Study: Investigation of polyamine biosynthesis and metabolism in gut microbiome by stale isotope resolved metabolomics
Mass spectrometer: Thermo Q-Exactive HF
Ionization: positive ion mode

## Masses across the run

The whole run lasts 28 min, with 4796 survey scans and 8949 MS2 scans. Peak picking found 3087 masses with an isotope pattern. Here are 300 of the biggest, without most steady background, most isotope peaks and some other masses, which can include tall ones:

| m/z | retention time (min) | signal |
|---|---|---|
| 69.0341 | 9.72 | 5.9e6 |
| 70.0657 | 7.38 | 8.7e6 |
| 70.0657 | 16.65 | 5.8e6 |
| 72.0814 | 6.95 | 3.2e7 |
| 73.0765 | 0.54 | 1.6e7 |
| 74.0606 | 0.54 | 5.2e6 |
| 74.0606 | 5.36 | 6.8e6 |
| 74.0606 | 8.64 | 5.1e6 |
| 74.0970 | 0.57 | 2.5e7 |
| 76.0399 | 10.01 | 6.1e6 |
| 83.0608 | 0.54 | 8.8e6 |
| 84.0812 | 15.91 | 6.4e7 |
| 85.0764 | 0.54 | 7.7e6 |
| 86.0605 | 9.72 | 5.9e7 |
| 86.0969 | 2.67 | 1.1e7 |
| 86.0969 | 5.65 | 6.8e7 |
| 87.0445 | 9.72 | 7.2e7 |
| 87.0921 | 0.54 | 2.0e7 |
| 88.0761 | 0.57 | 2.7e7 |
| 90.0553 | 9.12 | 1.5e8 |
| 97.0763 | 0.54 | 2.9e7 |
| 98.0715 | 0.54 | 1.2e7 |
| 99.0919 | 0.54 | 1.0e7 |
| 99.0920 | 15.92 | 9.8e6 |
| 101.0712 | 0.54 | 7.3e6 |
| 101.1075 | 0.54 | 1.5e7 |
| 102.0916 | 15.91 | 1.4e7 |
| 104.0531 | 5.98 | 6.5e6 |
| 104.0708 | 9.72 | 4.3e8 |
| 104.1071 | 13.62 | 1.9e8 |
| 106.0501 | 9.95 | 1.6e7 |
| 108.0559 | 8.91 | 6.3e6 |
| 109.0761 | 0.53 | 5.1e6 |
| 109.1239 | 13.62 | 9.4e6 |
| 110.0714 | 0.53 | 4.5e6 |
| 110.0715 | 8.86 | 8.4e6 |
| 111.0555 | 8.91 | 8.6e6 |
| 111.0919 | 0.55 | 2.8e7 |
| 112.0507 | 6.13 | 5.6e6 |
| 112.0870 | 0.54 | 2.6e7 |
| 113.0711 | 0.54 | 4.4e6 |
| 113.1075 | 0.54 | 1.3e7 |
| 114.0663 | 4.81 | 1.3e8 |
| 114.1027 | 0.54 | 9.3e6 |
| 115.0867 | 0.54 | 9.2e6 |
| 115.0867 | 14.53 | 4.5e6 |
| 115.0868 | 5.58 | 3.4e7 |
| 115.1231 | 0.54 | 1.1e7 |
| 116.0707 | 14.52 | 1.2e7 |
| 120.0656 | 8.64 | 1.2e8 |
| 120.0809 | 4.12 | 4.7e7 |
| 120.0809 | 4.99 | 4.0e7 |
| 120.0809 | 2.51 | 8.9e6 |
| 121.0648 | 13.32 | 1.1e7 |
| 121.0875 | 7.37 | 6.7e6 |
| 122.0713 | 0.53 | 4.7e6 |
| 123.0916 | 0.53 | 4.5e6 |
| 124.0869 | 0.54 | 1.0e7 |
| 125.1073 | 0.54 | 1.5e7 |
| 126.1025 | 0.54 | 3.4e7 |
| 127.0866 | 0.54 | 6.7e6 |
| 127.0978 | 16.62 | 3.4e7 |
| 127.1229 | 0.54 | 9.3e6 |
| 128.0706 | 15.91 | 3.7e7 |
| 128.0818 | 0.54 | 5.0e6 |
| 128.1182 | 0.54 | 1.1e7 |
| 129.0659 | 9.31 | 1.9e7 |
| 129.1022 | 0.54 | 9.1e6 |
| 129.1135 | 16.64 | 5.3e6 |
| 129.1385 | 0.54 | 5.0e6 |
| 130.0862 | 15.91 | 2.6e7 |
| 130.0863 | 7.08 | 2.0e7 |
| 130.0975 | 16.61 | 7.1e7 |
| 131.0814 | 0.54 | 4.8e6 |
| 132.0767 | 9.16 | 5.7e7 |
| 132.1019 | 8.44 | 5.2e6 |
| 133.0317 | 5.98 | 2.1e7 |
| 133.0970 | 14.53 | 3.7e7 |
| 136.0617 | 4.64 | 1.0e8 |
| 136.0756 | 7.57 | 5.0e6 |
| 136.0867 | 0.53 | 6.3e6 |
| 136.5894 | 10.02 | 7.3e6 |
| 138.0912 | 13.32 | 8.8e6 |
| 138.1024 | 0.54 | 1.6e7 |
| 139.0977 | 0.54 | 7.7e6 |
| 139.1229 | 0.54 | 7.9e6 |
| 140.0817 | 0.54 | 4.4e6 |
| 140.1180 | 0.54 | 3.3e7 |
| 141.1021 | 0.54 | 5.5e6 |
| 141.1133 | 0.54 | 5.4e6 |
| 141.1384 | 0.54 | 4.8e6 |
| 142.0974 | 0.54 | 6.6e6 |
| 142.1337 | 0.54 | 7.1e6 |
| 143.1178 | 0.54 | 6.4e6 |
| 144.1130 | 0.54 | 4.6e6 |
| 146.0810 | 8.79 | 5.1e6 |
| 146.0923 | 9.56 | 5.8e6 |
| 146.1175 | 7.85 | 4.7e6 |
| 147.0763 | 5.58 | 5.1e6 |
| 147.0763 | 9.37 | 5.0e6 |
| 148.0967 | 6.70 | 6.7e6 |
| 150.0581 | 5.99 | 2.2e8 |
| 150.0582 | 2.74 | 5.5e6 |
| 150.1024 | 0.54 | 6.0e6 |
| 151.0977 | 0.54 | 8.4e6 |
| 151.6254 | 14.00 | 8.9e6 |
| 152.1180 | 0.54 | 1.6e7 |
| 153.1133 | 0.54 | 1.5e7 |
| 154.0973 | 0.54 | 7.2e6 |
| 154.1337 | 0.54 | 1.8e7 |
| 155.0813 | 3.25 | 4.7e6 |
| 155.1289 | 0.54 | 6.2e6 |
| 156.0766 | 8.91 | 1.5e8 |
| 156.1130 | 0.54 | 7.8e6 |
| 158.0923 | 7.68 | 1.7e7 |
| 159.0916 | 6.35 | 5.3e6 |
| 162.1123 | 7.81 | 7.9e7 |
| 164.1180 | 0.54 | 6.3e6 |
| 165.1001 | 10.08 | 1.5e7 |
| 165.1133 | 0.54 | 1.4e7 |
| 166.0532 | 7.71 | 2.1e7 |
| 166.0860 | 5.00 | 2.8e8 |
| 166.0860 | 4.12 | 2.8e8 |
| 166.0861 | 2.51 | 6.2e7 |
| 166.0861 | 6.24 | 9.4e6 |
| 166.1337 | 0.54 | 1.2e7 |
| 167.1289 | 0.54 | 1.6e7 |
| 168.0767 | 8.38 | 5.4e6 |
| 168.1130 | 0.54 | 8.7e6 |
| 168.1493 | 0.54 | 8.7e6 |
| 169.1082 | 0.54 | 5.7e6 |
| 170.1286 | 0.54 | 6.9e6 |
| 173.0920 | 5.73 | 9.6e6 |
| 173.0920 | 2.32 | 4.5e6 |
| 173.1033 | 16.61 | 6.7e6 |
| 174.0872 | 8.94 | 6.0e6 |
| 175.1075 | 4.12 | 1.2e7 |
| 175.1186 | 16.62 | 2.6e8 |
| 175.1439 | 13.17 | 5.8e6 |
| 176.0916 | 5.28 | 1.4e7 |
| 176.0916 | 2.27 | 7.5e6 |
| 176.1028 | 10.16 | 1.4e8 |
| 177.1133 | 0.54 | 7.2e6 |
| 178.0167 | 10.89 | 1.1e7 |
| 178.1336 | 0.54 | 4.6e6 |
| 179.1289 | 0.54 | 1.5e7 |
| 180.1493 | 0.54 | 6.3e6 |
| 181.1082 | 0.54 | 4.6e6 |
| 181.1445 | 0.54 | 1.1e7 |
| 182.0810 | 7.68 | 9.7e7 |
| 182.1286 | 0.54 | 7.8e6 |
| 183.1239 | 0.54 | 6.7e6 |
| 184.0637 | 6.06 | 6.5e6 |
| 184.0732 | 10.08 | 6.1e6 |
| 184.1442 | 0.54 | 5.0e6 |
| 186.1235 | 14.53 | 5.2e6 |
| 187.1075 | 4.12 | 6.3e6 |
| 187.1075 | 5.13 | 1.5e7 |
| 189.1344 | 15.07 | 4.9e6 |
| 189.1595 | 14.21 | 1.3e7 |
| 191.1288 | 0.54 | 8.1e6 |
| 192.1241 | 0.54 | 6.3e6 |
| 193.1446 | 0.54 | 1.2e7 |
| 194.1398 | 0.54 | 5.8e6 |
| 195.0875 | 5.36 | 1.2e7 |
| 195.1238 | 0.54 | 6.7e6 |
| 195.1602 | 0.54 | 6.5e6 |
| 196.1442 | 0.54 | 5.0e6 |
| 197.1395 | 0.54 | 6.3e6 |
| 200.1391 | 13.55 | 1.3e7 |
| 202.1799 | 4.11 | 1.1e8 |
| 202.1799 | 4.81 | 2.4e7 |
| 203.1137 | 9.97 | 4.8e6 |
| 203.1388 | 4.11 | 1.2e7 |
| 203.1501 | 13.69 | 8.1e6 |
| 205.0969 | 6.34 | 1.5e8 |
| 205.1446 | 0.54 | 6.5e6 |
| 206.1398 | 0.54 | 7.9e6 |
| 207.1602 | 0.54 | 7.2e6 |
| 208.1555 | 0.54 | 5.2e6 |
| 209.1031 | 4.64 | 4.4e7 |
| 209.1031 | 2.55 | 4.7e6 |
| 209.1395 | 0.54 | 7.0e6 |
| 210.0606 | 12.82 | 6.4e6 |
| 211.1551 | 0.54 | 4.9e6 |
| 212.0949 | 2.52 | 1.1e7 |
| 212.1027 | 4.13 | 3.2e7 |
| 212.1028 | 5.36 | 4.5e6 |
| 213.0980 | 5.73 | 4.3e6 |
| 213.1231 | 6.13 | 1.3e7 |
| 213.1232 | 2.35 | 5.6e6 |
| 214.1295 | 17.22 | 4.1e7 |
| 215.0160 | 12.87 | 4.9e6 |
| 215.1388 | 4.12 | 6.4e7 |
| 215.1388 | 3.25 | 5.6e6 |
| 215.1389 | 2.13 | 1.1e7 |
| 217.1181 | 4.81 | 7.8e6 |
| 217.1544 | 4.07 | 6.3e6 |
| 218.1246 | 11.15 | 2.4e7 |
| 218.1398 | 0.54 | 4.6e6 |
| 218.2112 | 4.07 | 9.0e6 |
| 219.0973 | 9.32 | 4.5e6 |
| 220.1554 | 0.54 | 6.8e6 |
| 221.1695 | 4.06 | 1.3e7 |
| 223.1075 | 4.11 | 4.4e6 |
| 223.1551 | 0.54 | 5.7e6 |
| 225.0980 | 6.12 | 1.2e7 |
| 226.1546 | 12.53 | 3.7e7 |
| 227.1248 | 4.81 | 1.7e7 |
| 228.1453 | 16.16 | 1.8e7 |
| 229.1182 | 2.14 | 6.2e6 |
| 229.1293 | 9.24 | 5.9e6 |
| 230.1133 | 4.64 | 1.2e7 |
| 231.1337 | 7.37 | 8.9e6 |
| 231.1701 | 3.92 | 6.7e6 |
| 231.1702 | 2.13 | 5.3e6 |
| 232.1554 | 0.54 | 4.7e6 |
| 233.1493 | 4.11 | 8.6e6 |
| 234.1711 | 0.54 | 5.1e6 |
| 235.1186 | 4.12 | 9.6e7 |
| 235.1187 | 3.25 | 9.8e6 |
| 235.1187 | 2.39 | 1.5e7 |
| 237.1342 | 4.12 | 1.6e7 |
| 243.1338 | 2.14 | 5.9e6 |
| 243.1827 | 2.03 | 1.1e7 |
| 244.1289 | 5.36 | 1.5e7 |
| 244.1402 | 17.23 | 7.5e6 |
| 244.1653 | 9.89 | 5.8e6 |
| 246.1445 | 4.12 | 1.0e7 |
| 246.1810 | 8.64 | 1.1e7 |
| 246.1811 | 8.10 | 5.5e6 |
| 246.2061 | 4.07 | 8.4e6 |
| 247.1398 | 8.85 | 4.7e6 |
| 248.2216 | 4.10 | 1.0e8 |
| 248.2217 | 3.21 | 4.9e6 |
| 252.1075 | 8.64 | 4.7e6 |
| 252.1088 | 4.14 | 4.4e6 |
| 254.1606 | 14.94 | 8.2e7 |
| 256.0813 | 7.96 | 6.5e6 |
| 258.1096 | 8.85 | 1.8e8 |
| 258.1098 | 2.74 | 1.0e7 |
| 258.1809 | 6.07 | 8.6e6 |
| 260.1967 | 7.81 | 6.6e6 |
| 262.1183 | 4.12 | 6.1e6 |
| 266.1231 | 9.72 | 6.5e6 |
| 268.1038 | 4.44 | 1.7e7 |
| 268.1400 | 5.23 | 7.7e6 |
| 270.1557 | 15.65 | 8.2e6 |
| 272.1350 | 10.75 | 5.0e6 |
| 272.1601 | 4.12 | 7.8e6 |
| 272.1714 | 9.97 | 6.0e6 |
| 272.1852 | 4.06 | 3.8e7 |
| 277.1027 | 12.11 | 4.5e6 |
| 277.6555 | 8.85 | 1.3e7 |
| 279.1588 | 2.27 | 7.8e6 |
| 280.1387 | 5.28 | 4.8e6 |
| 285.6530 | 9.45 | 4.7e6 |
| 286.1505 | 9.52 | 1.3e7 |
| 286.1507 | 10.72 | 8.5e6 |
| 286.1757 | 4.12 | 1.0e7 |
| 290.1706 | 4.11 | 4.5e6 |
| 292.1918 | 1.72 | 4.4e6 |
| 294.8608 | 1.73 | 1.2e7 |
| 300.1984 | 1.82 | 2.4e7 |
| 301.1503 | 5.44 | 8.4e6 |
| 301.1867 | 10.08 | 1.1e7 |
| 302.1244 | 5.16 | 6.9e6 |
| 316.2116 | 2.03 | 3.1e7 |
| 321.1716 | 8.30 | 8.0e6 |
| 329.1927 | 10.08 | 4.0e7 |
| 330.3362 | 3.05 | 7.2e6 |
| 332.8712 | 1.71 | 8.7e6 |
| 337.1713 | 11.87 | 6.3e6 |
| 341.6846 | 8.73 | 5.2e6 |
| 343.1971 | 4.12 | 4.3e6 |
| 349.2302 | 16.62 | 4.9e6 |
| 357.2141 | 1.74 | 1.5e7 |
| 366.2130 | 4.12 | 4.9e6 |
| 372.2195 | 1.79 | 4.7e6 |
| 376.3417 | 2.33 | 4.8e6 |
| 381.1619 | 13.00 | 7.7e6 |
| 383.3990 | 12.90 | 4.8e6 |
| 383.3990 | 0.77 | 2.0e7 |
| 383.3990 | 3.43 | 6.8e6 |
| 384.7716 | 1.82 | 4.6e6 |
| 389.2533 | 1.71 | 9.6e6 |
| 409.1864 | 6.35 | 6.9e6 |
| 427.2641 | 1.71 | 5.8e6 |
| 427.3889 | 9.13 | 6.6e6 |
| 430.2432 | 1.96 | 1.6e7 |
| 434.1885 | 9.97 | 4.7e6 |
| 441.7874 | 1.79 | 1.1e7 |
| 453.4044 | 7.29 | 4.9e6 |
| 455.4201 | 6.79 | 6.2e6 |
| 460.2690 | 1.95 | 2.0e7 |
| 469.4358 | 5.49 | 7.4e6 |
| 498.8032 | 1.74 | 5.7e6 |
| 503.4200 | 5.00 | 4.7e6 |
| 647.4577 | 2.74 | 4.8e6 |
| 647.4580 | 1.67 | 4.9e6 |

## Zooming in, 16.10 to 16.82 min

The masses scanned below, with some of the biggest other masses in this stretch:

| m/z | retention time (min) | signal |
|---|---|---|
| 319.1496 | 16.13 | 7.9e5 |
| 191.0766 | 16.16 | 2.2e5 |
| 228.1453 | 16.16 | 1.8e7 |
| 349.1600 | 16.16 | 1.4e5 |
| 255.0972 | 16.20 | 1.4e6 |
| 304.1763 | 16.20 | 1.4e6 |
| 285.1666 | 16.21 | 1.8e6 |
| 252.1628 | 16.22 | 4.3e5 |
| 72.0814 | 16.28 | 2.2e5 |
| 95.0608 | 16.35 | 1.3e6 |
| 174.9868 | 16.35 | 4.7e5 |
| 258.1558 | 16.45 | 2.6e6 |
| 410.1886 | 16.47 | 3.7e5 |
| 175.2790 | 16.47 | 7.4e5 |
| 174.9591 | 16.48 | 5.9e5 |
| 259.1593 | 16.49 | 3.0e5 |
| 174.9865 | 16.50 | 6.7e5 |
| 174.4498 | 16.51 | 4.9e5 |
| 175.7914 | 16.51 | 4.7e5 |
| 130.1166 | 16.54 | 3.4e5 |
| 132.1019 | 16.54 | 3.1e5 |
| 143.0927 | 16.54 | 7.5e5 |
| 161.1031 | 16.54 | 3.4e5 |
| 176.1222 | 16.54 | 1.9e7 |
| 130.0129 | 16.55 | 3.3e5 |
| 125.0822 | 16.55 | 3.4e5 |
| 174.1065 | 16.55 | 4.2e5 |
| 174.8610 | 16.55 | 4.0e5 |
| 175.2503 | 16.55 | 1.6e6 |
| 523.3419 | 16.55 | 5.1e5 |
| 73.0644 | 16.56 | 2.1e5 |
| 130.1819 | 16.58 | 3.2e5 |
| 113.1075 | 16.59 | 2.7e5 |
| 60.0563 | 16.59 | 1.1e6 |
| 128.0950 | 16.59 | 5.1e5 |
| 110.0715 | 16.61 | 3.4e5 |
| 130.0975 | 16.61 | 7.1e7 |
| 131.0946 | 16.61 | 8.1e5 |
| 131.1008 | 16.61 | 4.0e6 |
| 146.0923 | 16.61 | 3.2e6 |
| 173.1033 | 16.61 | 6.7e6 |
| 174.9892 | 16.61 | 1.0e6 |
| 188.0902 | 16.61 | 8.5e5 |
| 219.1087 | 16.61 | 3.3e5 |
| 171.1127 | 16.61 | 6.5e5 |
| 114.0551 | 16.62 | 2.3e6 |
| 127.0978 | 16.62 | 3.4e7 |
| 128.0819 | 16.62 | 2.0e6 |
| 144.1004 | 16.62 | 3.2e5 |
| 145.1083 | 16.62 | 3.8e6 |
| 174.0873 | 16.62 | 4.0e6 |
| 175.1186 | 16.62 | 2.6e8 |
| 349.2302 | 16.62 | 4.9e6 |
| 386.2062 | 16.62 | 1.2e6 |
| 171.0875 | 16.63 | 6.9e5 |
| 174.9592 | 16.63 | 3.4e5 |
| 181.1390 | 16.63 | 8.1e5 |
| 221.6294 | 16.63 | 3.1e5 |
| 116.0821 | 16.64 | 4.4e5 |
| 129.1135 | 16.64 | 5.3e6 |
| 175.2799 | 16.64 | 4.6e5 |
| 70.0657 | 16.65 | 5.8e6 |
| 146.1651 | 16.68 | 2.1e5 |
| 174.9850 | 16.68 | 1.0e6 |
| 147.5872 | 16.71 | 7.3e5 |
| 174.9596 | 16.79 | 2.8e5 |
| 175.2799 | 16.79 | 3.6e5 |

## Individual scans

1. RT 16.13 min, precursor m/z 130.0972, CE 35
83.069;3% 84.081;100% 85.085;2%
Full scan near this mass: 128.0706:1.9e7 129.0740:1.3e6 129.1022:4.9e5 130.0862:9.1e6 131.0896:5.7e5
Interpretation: Likely formula C5H11N3O ([M+H]+, ion C5H12N3O+). The spectrum may be mixed.

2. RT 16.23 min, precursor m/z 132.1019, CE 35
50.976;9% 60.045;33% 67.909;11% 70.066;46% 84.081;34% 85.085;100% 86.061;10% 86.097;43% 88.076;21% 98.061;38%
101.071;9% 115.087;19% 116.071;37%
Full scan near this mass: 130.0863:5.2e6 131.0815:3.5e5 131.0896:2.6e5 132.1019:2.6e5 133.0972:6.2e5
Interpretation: Likely formula C6H13NO2 ([M+H]+, ion C6H14NO2+).
Ranked candidates for C6H13NO2 [M+H]+: 0.22 Leucine, CC(C)CC(N)C(=O)O; 0.06 Isoleucine, CCC(C)C(N)C(=O)O; 0.03 N-Methylvaline, CNC(C(=O)O)C(C)C; 0.69 other
Peaks: 60.045 C2H6NO+ (C4H8O lost); 70.066 C4H8N+ (C2H6O2 lost); 84.081 C5H10N+ (CH4O2 lost); 86.061 C4H8NO+ (C2H6O lost); 86.097 C5H12N+ (CH2O2 lost); 88.076 C4H10NO+ (C2H4O lost); 98.061 C5H8NO+; 116.071 C5H10NO2+ (CH4 lost)

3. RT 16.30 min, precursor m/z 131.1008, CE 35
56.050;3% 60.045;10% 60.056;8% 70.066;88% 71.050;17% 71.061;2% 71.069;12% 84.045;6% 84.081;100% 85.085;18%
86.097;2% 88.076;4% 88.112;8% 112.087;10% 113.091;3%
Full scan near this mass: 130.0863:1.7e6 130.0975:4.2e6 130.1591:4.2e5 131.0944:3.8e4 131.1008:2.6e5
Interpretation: The ion is C5H12N3O+. The selected precursor is its M+1 isotope peak. The spectrum may be mixed.

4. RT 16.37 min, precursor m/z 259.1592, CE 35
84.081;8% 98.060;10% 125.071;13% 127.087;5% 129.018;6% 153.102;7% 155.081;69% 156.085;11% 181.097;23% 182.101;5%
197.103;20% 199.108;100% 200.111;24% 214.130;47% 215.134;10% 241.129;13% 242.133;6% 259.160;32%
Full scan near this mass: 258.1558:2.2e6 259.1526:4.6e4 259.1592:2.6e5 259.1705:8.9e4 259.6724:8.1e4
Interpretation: Likely formula C10H19N5O3 ([M+H]+, ion C10H20N5O3+). The selected precursor is its M+1 isotope peak.

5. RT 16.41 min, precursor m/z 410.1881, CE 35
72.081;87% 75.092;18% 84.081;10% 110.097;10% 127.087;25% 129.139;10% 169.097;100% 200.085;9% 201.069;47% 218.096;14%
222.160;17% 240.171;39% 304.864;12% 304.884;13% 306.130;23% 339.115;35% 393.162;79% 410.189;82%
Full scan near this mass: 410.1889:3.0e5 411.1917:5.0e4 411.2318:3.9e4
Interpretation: Ion formula probably C15H32N5O4S2+.
Ranked candidates for C15H31N5O4S2 [M+H]+: 0.19 CC(=O)NC(CSSCC(N)C(=O)O)C(=O)NCCCNCCCCN (in silico); 0.81 other
Peaks: 72.081 C4H10N+; 75.092 C3H11N2+; 84.081 C5H10N+; 110.097 C7H12N+; 127.087 C6H11N2O+; 129.139 C7H17N2+; 169.097 C8H13N2O2+; 201.069 C8H13N2O2S+; 218.096 C8H16N3O2S+; 222.160 C12H20N3O+; 240.171 C12H22N3O2+; 306.130 C12H24N3O2S2+; 393.162 C15H29N4O4S2+ (NH3 lost); 410.189 C15H32N5O4S2+ (precursor)

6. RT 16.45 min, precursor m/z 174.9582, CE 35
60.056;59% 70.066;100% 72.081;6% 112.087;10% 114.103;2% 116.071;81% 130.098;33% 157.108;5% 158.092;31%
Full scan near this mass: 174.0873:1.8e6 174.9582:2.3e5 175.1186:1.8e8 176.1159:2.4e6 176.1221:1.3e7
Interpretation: Formula: undetermined. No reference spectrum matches. The spectrum may be mixed.

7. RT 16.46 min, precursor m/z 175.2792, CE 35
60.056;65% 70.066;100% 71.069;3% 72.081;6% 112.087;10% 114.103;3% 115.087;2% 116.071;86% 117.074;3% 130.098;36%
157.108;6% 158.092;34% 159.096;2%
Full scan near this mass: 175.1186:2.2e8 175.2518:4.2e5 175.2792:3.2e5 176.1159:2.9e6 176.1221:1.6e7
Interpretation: Formula: undetermined. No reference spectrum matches. The spectrum may be mixed.

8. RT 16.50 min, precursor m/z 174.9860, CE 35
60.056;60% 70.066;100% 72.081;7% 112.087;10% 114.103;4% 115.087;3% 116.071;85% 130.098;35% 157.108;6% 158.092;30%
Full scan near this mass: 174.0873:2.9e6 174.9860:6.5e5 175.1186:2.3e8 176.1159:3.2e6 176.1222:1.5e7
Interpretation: Formula: undetermined. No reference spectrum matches. The spectrum may be mixed.

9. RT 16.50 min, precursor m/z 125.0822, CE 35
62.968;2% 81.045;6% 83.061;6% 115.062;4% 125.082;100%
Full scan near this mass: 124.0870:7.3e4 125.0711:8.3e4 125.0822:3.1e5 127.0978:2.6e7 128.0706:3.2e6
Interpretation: Likely formula C5H8N4 ([M+H]+, ion C5H9N4+).
Peaks: 81.045 C4H5N2+ (CH4N2 lost); 83.061 C4H7N2+ (CH2N2 lost); 125.082 C5H9N4+ (precursor)

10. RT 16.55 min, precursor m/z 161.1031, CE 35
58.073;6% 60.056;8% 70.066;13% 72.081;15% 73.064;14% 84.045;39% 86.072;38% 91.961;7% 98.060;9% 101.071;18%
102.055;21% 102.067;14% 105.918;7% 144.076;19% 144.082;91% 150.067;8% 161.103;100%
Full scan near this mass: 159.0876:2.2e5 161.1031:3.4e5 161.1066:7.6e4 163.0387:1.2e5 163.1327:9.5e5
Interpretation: Likely formula C5H12N4O2 ([M+H]+, ion C5H13N4O2+).
Peaks: 70.066 C4H8N+ (CH5N3O2 lost); 72.081 C4H10N+ (CH3N3O2 lost); 84.045 C4H6NO+ (CH7N3O lost); 86.072 C3H8N3+ (C2H5NO2 lost); 101.071 C4H9N2O+ (CH4N2O lost); 102.055 C4H8NO2+ (CH5N3 lost); 102.067 C3H8N3O+ (C2H5NO lost); 161.103 C5H13N4O2+ (precursor)

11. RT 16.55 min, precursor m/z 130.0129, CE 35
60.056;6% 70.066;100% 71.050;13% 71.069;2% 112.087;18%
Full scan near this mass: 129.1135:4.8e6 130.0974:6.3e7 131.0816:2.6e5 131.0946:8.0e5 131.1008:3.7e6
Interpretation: Formula: undetermined. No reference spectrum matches. The spectrum may be mixed.

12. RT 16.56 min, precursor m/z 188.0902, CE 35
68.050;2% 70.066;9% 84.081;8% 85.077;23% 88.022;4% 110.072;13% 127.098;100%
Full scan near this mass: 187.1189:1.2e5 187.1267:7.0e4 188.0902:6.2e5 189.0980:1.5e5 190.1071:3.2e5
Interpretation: Fragments with one fitting formula: 127.098 C5H11N4+, 110.072 C5H8N3+, 85.077 C4H9N2+. Formula: undetermined. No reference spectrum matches.

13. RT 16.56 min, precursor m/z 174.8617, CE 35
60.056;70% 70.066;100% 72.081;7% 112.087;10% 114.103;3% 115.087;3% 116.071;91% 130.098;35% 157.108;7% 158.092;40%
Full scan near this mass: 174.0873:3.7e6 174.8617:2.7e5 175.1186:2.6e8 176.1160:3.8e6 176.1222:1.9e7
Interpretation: Formula: undetermined. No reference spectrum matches. The spectrum may be mixed.

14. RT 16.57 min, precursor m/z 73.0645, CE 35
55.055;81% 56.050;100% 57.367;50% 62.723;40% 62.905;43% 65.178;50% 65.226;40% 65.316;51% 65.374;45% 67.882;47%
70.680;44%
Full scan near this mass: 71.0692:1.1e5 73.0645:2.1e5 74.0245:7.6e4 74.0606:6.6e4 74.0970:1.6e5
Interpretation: Ion formula probably C4H9O+.

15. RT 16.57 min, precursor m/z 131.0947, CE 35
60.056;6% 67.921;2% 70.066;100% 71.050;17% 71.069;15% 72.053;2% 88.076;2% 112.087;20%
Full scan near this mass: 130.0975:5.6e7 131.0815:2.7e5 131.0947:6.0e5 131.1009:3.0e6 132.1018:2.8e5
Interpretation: Fragments with one fitting formula: 71.050 C4H7O+, 70.066 C4H8N+. Formula: undetermined. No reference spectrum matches. The spectrum may be mixed.

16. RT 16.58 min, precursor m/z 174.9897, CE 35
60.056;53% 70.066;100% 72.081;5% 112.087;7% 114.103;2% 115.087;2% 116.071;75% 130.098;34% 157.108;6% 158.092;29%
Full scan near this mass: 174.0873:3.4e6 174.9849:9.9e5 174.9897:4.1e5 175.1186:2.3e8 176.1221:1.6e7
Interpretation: Formula: undetermined. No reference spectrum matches. The spectrum may be mixed.

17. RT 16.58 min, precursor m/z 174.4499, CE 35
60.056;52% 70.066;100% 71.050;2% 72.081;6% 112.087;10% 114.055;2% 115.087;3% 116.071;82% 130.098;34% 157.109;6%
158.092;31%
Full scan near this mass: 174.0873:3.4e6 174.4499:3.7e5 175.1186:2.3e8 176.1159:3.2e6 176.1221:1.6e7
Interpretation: Formula: undetermined. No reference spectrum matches. The spectrum may be mixed.

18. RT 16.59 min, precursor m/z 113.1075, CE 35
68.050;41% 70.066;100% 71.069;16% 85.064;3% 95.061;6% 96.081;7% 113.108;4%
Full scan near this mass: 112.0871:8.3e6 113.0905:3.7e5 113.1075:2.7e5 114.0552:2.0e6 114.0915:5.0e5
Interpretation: Likely formula C6H12N2 ([M+H]+, ion C6H13N2+).
Peaks: 68.050 C4H6N+ (C2H7N lost); 70.066 C4H8N+ (C2H5N lost); 96.081 C6H10N+ (NH3 lost); 113.108 C6H13N2+ (precursor)

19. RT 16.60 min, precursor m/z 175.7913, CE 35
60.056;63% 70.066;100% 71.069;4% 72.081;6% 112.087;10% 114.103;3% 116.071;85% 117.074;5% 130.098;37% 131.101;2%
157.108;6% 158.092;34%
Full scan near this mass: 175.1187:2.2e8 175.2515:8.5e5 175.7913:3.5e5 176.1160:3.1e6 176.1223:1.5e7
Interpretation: Formula: undetermined. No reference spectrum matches. The spectrum may be mixed.

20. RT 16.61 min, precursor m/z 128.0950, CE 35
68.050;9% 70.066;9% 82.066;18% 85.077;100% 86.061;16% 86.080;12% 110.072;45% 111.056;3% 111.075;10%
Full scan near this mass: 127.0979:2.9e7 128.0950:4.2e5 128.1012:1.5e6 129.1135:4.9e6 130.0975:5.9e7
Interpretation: Fragments with one fitting formula: 86.061 C4H8NO+, 85.077 C4H9N2+, 82.066 C5H8N+, 70.066 C4H8N+, 68.050 C4H6N+. Formula: undetermined. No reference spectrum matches. The spectrum may be mixed.

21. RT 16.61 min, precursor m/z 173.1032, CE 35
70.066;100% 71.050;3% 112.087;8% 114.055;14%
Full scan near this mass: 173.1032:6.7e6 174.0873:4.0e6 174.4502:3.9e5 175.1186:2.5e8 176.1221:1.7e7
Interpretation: Likely formula C6H12N4O2 ([M+H]+, ion C6H13N4O2+).
Peaks: 70.066 C4H8N+; 112.087 C5H10N3+ (CH3NO2 lost); 114.055 C5H8NO2+ (CH5N3 lost)

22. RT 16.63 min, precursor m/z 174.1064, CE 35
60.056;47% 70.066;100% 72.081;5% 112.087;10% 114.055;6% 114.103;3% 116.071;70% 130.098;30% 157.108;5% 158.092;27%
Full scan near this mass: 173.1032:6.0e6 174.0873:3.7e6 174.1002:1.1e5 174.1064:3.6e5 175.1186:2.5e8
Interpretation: Likely formula C6H12N4O2 ([M+H]+, ion C6H13N4O2+). The selected precursor is its M+1 isotope peak. The spectrum may be mixed.

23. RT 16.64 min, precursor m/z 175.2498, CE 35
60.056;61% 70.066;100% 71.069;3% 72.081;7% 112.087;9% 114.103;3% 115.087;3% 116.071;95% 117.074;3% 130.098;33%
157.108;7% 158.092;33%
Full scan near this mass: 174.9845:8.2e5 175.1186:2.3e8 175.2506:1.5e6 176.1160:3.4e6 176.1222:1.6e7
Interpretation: Formula: undetermined. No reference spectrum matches. The spectrum may be mixed.

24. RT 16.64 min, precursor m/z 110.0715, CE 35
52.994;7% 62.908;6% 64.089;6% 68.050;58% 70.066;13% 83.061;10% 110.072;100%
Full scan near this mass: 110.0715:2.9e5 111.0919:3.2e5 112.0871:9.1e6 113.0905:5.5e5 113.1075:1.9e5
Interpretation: Ion formula probably C5H8N3+.
Peaks: 68.050 C4H6N+ (CH2N2 lost); 70.066 C4H8N+ (CN2 lost); 83.061 C4H7N2+ (HCN lost); 110.072 C5H8N3+ (precursor)

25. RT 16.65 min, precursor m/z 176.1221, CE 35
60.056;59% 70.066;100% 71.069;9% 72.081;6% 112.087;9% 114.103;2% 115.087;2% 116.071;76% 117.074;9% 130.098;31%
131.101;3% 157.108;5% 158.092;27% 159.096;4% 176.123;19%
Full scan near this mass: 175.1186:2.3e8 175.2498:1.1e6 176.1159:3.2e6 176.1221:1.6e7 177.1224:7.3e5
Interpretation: [M+H]+ of C6H14N4O2; best candidate, uncertain: Arginine, NC(N)=NCCCC(N)C(=O)O. The selected precursor is its M+1 isotope peak.

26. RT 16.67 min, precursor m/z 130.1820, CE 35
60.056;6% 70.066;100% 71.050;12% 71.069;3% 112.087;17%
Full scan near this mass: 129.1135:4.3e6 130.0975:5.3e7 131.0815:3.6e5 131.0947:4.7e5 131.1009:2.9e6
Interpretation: Formula: undetermined. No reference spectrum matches. The spectrum may be mixed.

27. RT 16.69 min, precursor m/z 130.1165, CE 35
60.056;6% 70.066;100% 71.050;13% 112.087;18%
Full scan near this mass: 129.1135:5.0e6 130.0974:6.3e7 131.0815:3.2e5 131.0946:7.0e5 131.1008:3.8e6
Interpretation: Formula: undetermined. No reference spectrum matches. The spectrum may be mixed.

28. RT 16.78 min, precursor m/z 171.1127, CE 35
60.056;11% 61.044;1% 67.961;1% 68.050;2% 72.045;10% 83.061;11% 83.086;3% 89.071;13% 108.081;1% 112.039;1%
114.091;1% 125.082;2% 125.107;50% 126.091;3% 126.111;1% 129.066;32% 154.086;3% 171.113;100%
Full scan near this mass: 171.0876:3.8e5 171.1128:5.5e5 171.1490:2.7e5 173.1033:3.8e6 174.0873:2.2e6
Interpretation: The ion is C8H15N2O2+.
Peaks: 68.050 C4H6N+; 72.045 C3H6NO+ (C5H9NO lost); 83.061 C4H7N2+ (C4H8O2 lost); 83.086 C6H11+ (C2H4N2O2 lost); 89.071 C3H9N2O+ (C5H6O lost); 125.107 C7H13N2+ (CH2O2 lost); 126.091 C7H12NO+ (CH3NO lost); 129.066 C5H9N2O2+ (C3H6 lost); 154.086 C8H12NO2+ (NH3 lost); 171.113 C8H15N2O2+ (precursor)

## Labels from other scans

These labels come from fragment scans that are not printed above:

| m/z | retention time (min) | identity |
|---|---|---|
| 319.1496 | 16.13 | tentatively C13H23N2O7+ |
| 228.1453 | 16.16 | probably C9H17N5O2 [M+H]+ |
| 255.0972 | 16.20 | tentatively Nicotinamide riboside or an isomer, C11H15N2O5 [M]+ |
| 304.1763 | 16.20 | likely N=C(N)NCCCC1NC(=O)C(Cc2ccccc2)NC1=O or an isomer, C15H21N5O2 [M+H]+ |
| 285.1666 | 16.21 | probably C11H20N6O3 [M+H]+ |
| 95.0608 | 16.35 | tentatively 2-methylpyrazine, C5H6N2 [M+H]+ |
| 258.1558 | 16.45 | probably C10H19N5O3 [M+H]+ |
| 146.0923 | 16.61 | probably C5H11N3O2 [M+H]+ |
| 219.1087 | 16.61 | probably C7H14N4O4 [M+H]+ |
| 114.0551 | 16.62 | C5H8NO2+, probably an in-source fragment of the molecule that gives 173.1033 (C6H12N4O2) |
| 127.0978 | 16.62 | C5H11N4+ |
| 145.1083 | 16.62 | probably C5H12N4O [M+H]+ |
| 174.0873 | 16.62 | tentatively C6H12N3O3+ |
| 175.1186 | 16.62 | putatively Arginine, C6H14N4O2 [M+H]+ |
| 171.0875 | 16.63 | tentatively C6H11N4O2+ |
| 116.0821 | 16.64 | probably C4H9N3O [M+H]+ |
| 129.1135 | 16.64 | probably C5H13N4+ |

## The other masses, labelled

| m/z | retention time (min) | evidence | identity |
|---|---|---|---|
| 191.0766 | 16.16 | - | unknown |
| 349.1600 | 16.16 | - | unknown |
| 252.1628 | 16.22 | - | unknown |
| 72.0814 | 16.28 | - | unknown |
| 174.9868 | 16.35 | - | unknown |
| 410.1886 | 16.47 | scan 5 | tentatively C15H32N5O4S2+ |
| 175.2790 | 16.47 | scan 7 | unknown |
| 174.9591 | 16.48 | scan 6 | unknown |
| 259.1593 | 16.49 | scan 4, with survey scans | probably an isotope peak of 258.1558 |
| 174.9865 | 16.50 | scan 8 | unknown |
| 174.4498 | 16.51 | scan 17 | unknown |
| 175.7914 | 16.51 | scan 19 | unknown |
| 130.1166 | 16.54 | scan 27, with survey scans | probably an isotope peak of 129.1135 |
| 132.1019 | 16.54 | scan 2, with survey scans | probably an isotope peak of 130.0975, and not the ion that its scan alone suggests |
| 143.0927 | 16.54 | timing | probably [M+H-H2O]+ of the molecule that gives 161.1031 (C5H12N4O2) |
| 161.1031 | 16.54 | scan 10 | probably C5H12N4O2 [M+H]+ |
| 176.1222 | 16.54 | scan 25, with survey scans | probably an isotope peak of 175.1186 |
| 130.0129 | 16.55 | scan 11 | unknown |
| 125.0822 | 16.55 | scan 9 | probably C5H8N4 [M+H]+ |
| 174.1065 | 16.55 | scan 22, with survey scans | probably an isotope peak of 173.1033 |
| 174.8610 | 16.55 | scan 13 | unknown |
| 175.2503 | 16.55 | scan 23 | unknown |
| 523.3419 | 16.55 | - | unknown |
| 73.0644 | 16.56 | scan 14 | tentatively C4H9O+ |
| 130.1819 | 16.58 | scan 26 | unknown |
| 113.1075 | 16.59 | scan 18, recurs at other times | probably C6H12N2 [M+H]+ (perhaps background, or a peak's tail) |
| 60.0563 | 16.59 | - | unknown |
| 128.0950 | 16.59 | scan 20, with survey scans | probably an isotope peak of 127.0978 |
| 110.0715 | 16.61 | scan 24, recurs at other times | tentatively C5H8N3+ (perhaps background, or a peak's tail) |
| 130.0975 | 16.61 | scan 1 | probably C5H11N3O [M+H]+ (the spectrum may be mixed) |
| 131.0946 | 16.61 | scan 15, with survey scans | probably an isotope peak of 130.0975 |
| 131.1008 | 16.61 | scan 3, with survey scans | probably an isotope peak of 130.0975 |
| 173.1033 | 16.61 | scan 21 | probably C6H12N4O2 [M+H]+ |
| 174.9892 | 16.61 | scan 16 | unknown |
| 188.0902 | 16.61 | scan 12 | unknown |
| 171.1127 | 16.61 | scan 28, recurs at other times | C8H15N2O2+ (perhaps background, or a peak's tail) |
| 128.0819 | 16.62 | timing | probably [M+H-NH3]+ of the molecule that gives 145.1083 (C5H12N4O) |
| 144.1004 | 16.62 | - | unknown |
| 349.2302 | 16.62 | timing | probably [2M+H]+ of the molecule that gives 175.1186 (putatively Arginine) |
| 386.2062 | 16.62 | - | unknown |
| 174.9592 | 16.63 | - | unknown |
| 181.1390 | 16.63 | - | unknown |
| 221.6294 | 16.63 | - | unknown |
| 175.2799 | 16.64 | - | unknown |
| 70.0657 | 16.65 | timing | probably an in-source fragment of the molecule that gives 173.1033 (C6H12N4O2) |
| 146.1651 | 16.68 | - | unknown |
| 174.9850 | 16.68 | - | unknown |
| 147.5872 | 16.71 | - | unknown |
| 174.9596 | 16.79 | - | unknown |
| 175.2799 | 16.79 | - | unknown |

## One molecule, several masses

- At 16.54 min, 2 masses probably come from one molecule, C5H12N4O2: 161.1031 [M+H]+ and 143.0927 [M+H-H2O]+.
- At 16.61 min, 3 masses probably come from one molecule, C6H12N4O2: 173.1033 [M+H]+, 70.0657 fragment and 114.0551 fragment.
- At 16.62 min, 2 masses probably come from one molecule, putatively Arginine (C6H14N4O2): 175.1186 [M+H]+ and 349.2302 [2M+H]+.
- At 16.62 min, 2 masses probably come from one molecule, C5H12N4O: 145.1083 [M+H]+ and 128.0819 [M+H-NH3]+.